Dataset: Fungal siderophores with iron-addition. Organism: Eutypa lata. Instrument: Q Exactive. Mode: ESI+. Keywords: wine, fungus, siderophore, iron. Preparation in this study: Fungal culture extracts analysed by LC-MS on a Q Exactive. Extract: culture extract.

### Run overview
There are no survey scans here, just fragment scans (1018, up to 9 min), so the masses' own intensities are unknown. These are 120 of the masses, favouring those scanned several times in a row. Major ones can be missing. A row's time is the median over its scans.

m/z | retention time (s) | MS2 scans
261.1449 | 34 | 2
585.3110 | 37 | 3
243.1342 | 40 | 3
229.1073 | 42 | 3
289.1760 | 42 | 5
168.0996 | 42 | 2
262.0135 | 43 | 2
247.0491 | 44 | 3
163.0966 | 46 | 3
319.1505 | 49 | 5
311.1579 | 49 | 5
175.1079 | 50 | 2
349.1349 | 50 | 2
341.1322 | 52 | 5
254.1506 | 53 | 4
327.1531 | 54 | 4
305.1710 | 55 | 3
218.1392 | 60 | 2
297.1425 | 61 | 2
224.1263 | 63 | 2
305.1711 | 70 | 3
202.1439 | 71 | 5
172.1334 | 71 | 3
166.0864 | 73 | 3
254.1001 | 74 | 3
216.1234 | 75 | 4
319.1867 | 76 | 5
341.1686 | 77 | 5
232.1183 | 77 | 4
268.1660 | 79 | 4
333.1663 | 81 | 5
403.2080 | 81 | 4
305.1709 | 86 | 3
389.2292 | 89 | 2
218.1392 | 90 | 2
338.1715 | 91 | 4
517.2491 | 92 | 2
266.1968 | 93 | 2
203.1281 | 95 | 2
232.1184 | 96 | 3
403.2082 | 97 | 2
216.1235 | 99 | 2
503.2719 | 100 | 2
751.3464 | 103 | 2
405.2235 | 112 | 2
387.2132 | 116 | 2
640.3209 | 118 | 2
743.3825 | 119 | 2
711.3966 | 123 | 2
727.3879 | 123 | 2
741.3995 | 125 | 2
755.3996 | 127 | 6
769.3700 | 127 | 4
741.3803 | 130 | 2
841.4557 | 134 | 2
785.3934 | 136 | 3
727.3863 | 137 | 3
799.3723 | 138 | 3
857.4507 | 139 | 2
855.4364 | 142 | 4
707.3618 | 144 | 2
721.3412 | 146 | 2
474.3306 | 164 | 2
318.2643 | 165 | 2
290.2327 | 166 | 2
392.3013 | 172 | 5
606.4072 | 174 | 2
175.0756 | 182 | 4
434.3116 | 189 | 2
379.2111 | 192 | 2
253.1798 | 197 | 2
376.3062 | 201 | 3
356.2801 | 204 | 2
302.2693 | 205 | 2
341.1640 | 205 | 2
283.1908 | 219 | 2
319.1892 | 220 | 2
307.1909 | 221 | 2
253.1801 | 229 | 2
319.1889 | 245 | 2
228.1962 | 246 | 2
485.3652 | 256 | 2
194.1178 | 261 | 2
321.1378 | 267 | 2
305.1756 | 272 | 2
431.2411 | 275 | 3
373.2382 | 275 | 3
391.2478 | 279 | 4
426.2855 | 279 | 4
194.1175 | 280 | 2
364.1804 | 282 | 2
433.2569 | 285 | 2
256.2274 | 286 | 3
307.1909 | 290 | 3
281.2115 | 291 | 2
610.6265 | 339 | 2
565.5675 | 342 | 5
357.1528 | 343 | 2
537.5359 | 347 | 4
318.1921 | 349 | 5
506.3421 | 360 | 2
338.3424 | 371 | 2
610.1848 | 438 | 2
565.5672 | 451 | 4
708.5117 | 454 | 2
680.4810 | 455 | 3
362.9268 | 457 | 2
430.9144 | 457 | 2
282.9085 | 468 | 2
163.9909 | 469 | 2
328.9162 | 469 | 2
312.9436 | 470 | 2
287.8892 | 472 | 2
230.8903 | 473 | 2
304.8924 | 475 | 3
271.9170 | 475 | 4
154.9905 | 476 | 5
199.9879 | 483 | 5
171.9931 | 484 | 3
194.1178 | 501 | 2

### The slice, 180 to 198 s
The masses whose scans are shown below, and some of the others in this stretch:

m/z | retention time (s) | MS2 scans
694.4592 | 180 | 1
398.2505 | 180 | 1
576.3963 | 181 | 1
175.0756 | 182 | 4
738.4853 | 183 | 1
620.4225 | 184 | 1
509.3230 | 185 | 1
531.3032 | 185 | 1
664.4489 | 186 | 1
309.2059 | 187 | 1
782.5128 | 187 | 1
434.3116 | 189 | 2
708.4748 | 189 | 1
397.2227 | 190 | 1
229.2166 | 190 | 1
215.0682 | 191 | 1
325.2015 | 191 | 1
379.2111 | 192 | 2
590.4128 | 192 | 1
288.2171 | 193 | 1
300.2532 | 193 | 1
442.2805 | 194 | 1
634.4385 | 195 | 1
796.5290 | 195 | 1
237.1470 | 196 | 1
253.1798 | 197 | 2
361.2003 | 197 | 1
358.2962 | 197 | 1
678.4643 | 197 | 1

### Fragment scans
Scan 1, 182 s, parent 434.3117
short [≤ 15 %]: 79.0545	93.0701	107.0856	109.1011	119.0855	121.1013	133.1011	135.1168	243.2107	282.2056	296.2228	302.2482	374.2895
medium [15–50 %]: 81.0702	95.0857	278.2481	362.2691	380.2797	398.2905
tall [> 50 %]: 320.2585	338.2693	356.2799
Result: C22H44NO7+; most likely C22H43NO7 as [M+H]+. No structure assigned. Estimated probability 0.99.
Annotated peaks:
79.0545 C6H7+
81.0702 C6H9+
93.0701 C7H9+
95.0857 C7H11+
107.0856 C8H11+
109.1011 C8H13+
119.0855 C9H11+
121.1013 C9H13+
133.1011 C10H13+
135.1168 C10H15+
302.2482 C20H32NO+
320.2585 C20H34NO2+
338.2693 C20H36NO3+
356.2799 C20H38NO4+ loss of C2H6O3
362.2691 C22H36NO3+
374.2895 C20H40NO5+ loss of C2H4O2
380.2797 C22H38NO4+ loss of 3 H2O
398.2905 C22H40NO5+ loss of 2 H2O

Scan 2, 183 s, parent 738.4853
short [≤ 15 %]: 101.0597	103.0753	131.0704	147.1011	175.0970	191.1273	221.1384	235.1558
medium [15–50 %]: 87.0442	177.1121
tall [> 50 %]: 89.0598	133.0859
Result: C33H72NO16+; most likely C33H68O16 as [M+NH4]+. No structure assigned. Estimated probability 0.81.
Candidates for C33H68O16 [M+NH4]+, with the chance of each:
CCCOCCOCCOCCOCCOCCOCCOCCOCCOCCOCCOCCOCCOCCOCCOCCO, p=0.20
other, p=0.80
Annotated peaks:
87.0442 C4H7O2+
89.0598 C4H9O2+
103.0753 C5H11O2+
131.0704 C6H11O3+
133.0859 C6H13O3+
177.1121 C8H17O4+

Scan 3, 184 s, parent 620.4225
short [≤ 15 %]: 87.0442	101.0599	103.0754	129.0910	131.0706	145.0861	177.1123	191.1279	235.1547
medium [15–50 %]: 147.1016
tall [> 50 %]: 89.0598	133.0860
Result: C28H62NO13+; most likely C28H58O13 as [M+NH4]+. No structure assigned. Estimated probability 0.97. Class: Organooxygen compounds.
Annotated peaks:
87.0442 C4H7O2+
89.0598 C4H9O2+
101.0599 C5H9O2+
103.0754 C5H11O2+
133.0860 C6H13O3+
147.1016 C7H15O3+
177.1123 C8H17O4+
191.1279 C9H19O4+

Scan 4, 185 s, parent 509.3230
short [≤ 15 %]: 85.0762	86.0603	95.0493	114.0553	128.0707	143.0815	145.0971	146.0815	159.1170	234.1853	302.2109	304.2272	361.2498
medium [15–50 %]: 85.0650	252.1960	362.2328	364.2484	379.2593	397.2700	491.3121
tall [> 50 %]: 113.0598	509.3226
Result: C27H45N2O7+; most likely C27H44N2O7 as [M+H]+. No structure assigned. Estimated probability 0.81.
Annotated peaks:
85.0650 C5H9O+
85.0762 C4H9N2+
86.0603 C4H8NO+
95.0493 C6H7O+
113.0598 C6H9O2+
114.0553 C5H8NO2+
128.0707 C6H10NO2+
143.0815 C6H11N2O2+
145.0971 C6H13N2O2+
146.0815 C6H12NO3+
159.1170 C12H15+
234.1853 C15H24NO+
252.1960 C15H26NO2+
302.2109 C19H28NO2+
304.2272 C19H30NO2+
361.2498 C21H33N2O3+ loss of C6H12O4
362.2328 C21H32NO4+ loss of C6H13NO3
364.2484 C21H34NO4+ loss of C6H11NO3
379.2593 C21H35N2O4+ loss of C6H10O3
397.2700 C21H37N2O5+ loss of C6H8O2
491.3121 C27H43N2O6+ loss of H2O
509.3226 C27H45N2O7+ (precursor)

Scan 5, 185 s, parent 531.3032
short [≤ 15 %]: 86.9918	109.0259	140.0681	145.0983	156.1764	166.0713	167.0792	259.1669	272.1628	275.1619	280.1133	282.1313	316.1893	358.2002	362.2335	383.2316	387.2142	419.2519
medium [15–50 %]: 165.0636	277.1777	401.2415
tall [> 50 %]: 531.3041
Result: Appears at about the same time as scan 4, and the two masses fit one molecule, C27H44N2O7, as [M+H]+ there and [M+Na]+ here. The ion is then C27H44N2NaO7+.
Annotated peaks:
109.0259 C4H6NaO2+
140.0681 C5H11NNaO2+
165.0636 C6H10N2NaO2+
166.0713 C5H12NO5+
167.0792 C6H12N2NaO2+
259.1669 C15H24NaO2+
272.1628 C15H23NNaO2+
275.1619 C15H24NaO3+
277.1777 C15H26NaO3+
316.1893 C17H27NNaO3+
358.2002 C19H29NNaO4+ loss of C8H15NO3
362.2335 C21H32NO4+ loss of C6H12NNaO3
401.2415 C21H34N2NaO4+ loss of C6H10O3
419.2519 C21H36N2NaO5+ loss of C6H8O2
531.3041 C27H44N2NaO7+ (precursor)

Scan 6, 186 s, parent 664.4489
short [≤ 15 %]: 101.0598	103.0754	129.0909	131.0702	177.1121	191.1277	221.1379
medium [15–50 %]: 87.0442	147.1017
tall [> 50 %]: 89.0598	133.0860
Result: C30H66NO14+; most likely C30H62O14 as [M+NH4]+. No structure assigned. Estimated probability 0.97. Class: Organooxygen compounds.
Annotated peaks:
87.0442 C4H7O2+
89.0598 C4H9O2+
101.0598 C5H9O2+
103.0754 C5H11O2+
133.0860 C6H13O3+
147.1017 C7H15O3+
177.1121 C8H17O4+
191.1277 C9H19O4+

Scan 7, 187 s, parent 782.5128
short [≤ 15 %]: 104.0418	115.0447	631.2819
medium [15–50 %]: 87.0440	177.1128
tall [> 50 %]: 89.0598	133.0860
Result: Ion formula probably C35H76NO17+. Estimated probability 0.63.
Annotated peaks:
87.0440 C4H7O2+
89.0598 C4H9O2+
133.0860 C6H13O3+
177.1128 C8H17O4+

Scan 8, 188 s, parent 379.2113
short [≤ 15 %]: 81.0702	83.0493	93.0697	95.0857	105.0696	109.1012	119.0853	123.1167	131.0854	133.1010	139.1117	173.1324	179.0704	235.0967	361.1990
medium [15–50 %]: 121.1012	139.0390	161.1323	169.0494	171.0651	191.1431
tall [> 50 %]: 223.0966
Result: Ion formula probably C21H31O6+. This ion alone may not settle the call. Estimated probability 0.50.
Annotated peaks:
81.0702 C6H9+
83.0493 C5H7O+
93.0697 C7H9+
95.0857 C7H11+
105.0696 C8H9+
109.1012 C8H13+
119.0853 C9H11+
121.1012 C9H13+
123.1167 C9H15+
131.0854 C10H11+
133.1010 C10H13+
139.0390 C7H7O3+
139.1117 C9H15O+
161.1323 C12H17+
169.0494 C8H9O4+
171.0651 C8H11O4+
173.1324 C13H17+
179.0704 C10H11O3+
191.1431 C13H19O+ loss of C8H12O5
223.0966 C12H15O4+ loss of C9H16O2
235.0967 C13H15O4+ loss of C8H16O2

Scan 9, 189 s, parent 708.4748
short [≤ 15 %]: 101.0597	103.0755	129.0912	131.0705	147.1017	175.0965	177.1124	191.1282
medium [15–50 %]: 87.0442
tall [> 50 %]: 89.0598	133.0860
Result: C32H70NO15+; most likely C32H66O15 as [M+NH4]+. No structure assigned. Estimated probability 0.85. Class: Organooxygen compounds.
Annotated peaks:
87.0442 C4H7O2+
89.0598 C4H9O2+
101.0597 C5H9O2+
103.0755 C5H11O2+
133.0860 C6H13O3+
147.1017 C7H15O3+
177.1124 C8H17O4+
191.1282 C9H19O4+

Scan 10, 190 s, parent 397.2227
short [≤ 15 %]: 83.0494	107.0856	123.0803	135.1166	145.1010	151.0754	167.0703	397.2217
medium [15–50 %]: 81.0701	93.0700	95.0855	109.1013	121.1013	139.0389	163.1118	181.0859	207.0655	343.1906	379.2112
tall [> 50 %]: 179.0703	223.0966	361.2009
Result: Ion formula C21H33O7+; adduct and structure open. Estimated probability 0.99.
Annotated peaks:
81.0701 C6H9+
83.0494 C5H7O+
93.0700 C7H9+
95.0855 C7H11+
107.0856 C8H11+
109.1013 C8H13+
121.1013 C9H13+
123.0803 C8H11O+
135.1166 C10H15+
139.0389 C7H7O3+
145.1010 C11H13+
151.0754 C9H11O2+
163.1118 C11H15O+
167.0703 C9H11O3+
179.0703 C10H11O3+
181.0859 C10H13O3+
207.0655 C11H11O4+ loss of C10H22O3
223.0966 C12H15O4+ loss of C9H18O3
343.1906 C21H27O4+ loss of 3 H2O
361.2009 C21H29O5+ loss of 2 H2O
379.2112 C21H31O6+ loss of H2O
397.2217 C21H33O7+ (precursor)

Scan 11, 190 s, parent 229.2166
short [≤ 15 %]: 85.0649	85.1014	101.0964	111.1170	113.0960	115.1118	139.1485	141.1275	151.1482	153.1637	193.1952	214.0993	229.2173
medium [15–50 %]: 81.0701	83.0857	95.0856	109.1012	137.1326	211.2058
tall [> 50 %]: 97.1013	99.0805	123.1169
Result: Ion formula C14H29O2+; adduct and structure open. Estimated probability 1.00.
Annotated peaks:
81.0701 C6H9+
83.0857 C6H11+ loss of C8H18O2
85.0649 C5H9O+ loss of C9H20O
85.1014 C6H13+ loss of C8H16O2
95.0856 C7H11+
97.1013 C7H13+ loss of C7H16O2
99.0805 C6H11O+ loss of C8H18O
101.0964 C6H13O+ loss of C8H16O
109.1012 C8H13+
111.1170 C8H15+ loss of C6H14O2
113.0960 C7H13O+ loss of C7H16O
115.1118 C7H15O+ loss of C7H14O
123.1169 C9H15+
141.1275 C9H17O+ loss of C5H12O
151.1482 C11H19+
193.1952 C14H25+ loss of 2 H2O
211.2058 C14H27O+ loss of H2O
229.2173 C14H29O2+ (precursor)

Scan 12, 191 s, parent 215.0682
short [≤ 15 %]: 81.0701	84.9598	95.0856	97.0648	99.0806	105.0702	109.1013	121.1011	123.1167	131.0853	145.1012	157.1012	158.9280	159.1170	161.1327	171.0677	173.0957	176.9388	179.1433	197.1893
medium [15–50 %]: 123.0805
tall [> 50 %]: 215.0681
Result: C11H12NaO3+; most likely C11H12O3 as [M+Na]+. No structure assigned.

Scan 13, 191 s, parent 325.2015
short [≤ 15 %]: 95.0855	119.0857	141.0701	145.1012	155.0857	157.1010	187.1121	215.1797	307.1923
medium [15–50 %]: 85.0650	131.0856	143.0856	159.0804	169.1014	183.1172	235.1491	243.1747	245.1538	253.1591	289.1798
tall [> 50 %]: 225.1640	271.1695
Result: Ion formula C18H29O5+; adduct and structure open. Estimated probability 0.99.
Annotated peaks:
85.0650 C5H9O+
95.0855 C7H11+
119.0857 C9H11+
131.0856 C10H11+ loss of C8H18O5
141.0701 C11H9+
143.0856 C11H11+
145.1012 C11H13+ loss of C7H16O5
155.0857 C12H11+
157.1010 C12H13+
159.0804 C11H11O+
169.1014 C13H13+
215.1797 C16H23+ loss of C2H6O5
225.1640 C17H21+
235.1491 C18H19+
243.1747 C17H23O+
245.1538 C16H21O2+
253.1591 C18H21O+
271.1695 C18H23O2+ loss of 3 H2O
289.1798 C18H25O3+ loss of 2 H2O

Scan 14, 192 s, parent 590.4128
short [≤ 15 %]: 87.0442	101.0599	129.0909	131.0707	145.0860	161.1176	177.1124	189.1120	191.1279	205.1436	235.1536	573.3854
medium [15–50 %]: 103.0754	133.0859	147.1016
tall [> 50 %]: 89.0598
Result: C27H60NO12+; most likely C27H56O12 as [M+NH4]+. No structure assigned. Estimated probability 0.96. Class: Organooxygen compounds.
Annotated peaks:
87.0442 C4H7O2+
89.0598 C4H9O2+
101.0599 C5H9O2+
103.0754 C5H11O2+
133.0859 C6H13O3+
147.1016 C7H15O3+
161.1176 C8H17O3+
177.1124 C8H17O4+
191.1279 C9H19O4+
205.1436 C10H21O4+

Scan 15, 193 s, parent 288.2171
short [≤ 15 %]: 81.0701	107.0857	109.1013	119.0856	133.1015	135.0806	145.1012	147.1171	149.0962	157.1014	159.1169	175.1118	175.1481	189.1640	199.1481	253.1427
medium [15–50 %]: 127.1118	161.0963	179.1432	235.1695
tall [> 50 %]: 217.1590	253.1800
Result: C15H30NO4+; most likely C15H26O4 as [M+NH4]+. No structure assigned. Estimated probability 0.94.
Annotated peaks:
81.0701 C6H9+
107.0857 C8H11+
109.1013 C8H13+ loss of C7H17NO4
119.0856 C9H11+
127.1118 C8H15O+ loss of C7H15NO3
133.1015 C10H13+
135.0806 C9H11O+
145.1012 C11H13+
147.1171 C11H15+
149.0962 C10H13O+
157.1014 C12H13+
159.1169 C12H15+
175.1118 C12H15O+
175.1481 C13H19+
179.1432 C12H19O+
189.1640 C14H21+
199.1481 C15H19+
217.1590 C15H21O+
235.1695 C15H23O2+ loss of 2 H2O + NH3
253.1800 C15H25O3+ loss of H2O + NH3

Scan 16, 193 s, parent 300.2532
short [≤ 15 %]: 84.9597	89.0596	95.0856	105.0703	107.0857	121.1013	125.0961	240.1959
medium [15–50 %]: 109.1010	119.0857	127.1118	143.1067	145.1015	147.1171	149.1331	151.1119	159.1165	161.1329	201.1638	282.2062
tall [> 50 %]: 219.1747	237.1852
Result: Ranked ion formulas (unconfirmed): C17H34NO3+ 0.72. Top candidate: [M+H]+ of C17H33NO3. If C17H34NO3+: peaks explained: 240.1959 C14H26NO2+, 237.1852 C15H25O2+, 219.1747 C15H23O+, 201.1638 C15H21+, 161.1329 C12H17+, 159.1165 C12H15+, 151.1119 C10H15O+, 149.1331 C11H17+, 147.1171 C11H15+, 145.1015 C11H13+, 143.1067 C8H15O2+, 127.1118 C8H15O+, 125.0961 C8H13O+, 121.1013 C9H13+, 119.0857 C9H11+, 109.1010 C8H13+, 107.0857 C8H11+, 105.0703 C8H9+, 95.0856 C7H11+. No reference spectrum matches.

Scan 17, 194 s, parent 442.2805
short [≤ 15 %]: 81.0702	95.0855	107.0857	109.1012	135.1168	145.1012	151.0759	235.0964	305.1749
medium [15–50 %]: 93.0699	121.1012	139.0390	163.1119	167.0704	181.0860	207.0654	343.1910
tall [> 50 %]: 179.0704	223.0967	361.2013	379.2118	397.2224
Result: Ion formula probably C23H40NO7+. Estimated probability 0.70.
Annotated peaks:
81.0702 C6H9+
93.0699 C7H9+
95.0855 C7H11+
107.0857 C8H11+
109.1012 C8H13+
121.1012 C9H13+
135.1168 C10H15+
139.0390 C7H7O3+
145.1012 C11H13+
151.0759 C9H11O2+
163.1119 C11H15O+
167.0704 C9H11O3+
179.0704 C10H11O3+
181.0860 C10H13O3+
207.0654 C11H11O4+
223.0967 C12H15O4+
235.0964 C13H15O4+
343.1910 C21H27O4+
361.2013 C21H29O5+
379.2118 C21H31O6+
397.2224 C21H33O7+ loss of C2H7N

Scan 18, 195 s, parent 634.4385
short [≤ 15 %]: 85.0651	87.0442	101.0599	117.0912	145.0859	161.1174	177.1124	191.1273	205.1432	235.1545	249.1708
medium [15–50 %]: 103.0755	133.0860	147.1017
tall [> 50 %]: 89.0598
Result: C29H64NO13+; most likely C29H60O13 as [M+NH4]+. No structure assigned. Estimated probability 0.87. Class: Organooxygen compounds.
Candidates for C29H60O13 [M+NH4]+, with the chance of each:
CCCCOCCOCCOCCOCCOCCOCCOCCOCCOCCOCCOCCOCCOC, p=0.14
other, p=0.86
Annotated peaks:
87.0442 C4H7O2+
89.0598 C4H9O2+
101.0599 C5H9O2+
103.0755 C5H11O2+
133.0860 C6H13O3+
147.1017 C7H15O3+
177.1124 C8H17O4+
191.1273 C9H19O4+

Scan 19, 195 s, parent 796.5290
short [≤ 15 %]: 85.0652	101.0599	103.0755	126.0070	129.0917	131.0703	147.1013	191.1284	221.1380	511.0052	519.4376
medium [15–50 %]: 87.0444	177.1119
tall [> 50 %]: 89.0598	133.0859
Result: C36H78NO17+; most likely C36H74O17 as [M+NH4]+. No structure assigned. Estimated probability 0.79.
Annotated peaks:
87.0444 C4H7O2+
89.0598 C4H9O2+
101.0599 C5H9O2+
103.0755 C5H11O2+
131.0703 C6H11O3+
133.0859 C6H13O3+
147.1013 C7H15O3+
177.1119 C8H17O4+

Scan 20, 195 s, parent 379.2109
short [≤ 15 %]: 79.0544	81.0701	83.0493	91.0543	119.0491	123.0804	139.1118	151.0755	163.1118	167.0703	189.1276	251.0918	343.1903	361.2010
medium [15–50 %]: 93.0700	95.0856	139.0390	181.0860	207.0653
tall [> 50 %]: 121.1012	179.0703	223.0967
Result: Ion formula C21H31O6+; adduct and structure open. Estimated probability 1.00.
Annotated peaks:
79.0544 C6H7+
81.0701 C6H9+
83.0493 C5H7O+
91.0543 C7H7+
93.0700 C7H9+
95.0856 C7H11+
119.0491 C8H7O+
121.1012 C9H13+
123.0804 C8H11O+
139.0390 C7H7O3+
139.1118 C9H15O+
151.0755 C9H11O2+
163.1118 C11H15O+
167.0703 C9H11O3+
179.0703 C10H11O3+
181.0860 C10H13O3+ loss of C11H18O3
189.1276 C13H17O+ loss of C8H14O5
207.0653 C11H11O4+ loss of C10H20O2
223.0967 C12H15O4+ loss of C9H16O2
251.0918 C13H15O5+ loss of C8H16O
343.1903 C21H27O4+ loss of 2 H2O
361.2010 C21H29O5+ loss of H2O

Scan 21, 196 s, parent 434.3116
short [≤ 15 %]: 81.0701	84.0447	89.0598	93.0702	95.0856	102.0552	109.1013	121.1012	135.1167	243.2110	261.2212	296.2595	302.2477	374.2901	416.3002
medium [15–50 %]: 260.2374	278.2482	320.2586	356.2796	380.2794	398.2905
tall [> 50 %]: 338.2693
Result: C22H44NO7+; most likely C22H43NO7 as [M+H]+. No structure assigned. Estimated probability 0.99.
Annotated peaks:
81.0701 C6H9+
84.0447 C4H6NO+
89.0598 C4H9O2+
93.0702 C7H9+
95.0856 C7H11+
102.0552 C4H8NO2+
109.1013 C8H13+
121.1012 C9H13+
135.1167 C10H15+
296.2595 C18H34NO2+ loss of C4H10O5
302.2477 C20H32NO+
320.2586 C20H34NO2+
338.2693 C20H36NO3+
356.2796 C20H38NO4+ loss of C2H6O3
374.2901 C20H40NO5+ loss of C2H4O2
380.2794 C22H38NO4+ loss of 3 H2O
398.2905 C22H40NO5+ loss of 2 H2O
416.3002 C22H42NO6+ loss of H2O

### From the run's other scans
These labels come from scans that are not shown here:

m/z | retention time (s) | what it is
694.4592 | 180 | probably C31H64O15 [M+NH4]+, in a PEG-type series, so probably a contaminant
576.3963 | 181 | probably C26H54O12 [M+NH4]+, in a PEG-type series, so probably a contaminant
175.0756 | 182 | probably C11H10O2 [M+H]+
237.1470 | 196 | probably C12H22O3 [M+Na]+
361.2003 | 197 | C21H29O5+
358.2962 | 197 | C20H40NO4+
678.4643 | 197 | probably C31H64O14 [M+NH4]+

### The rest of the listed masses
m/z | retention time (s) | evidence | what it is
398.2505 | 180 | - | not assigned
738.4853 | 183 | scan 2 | probably C33H68O16 [M+NH4]+, in a PEG-type series, so probably a contaminant
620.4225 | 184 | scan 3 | probably C28H58O13 [M+NH4]+, in a PEG-type series, so probably a contaminant
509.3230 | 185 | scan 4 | probably C27H44N2O7 [M+H]+
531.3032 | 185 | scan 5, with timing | probably [M+Na]+ of the molecule that gives 509.3230 (C27H44N2O7)
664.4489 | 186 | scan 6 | probably C30H62O14 [M+NH4]+, in a PEG-type series, so probably a contaminant
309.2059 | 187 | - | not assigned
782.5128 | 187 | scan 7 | tentatively C35H76NO17+, in a PEG-type series, so probably a contaminant
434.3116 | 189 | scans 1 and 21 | probably C22H43NO7 [M+H]+
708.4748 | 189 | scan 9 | probably C32H66O15 [M+NH4]+, in a PEG-type series, so probably a contaminant
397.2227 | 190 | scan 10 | C21H33O7+
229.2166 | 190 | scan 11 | C14H29O2+
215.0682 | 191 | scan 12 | probably C11H12O3 [M+Na]+
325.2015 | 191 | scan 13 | C18H29O5+
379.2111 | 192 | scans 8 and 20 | tentatively C21H31O6+
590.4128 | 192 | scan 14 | probably C27H56O12 [M+NH4]+
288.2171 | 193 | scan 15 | probably C15H26O4 [M+NH4]+
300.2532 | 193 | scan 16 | not assigned
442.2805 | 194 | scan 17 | tentatively C23H40NO7+
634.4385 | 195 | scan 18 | probably C29H60O13 [M+NH4]+
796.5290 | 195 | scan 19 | probably C36H74O17 [M+NH4]+
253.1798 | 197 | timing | probably [M+H-H2O]+ of the molecule that gives 288.2171 (C15H26O4)

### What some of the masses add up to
- At 185 s, 2 masses probably come from one molecule, C27H44N2O7: 509.3230 [M+H]+ and 531.3032 [M+Na]+.
- At 193 s, 2 masses probably come from one molecule, C15H26O4: 288.2171 [M+NH4]+ and 253.1798 [M+H-H2O]+.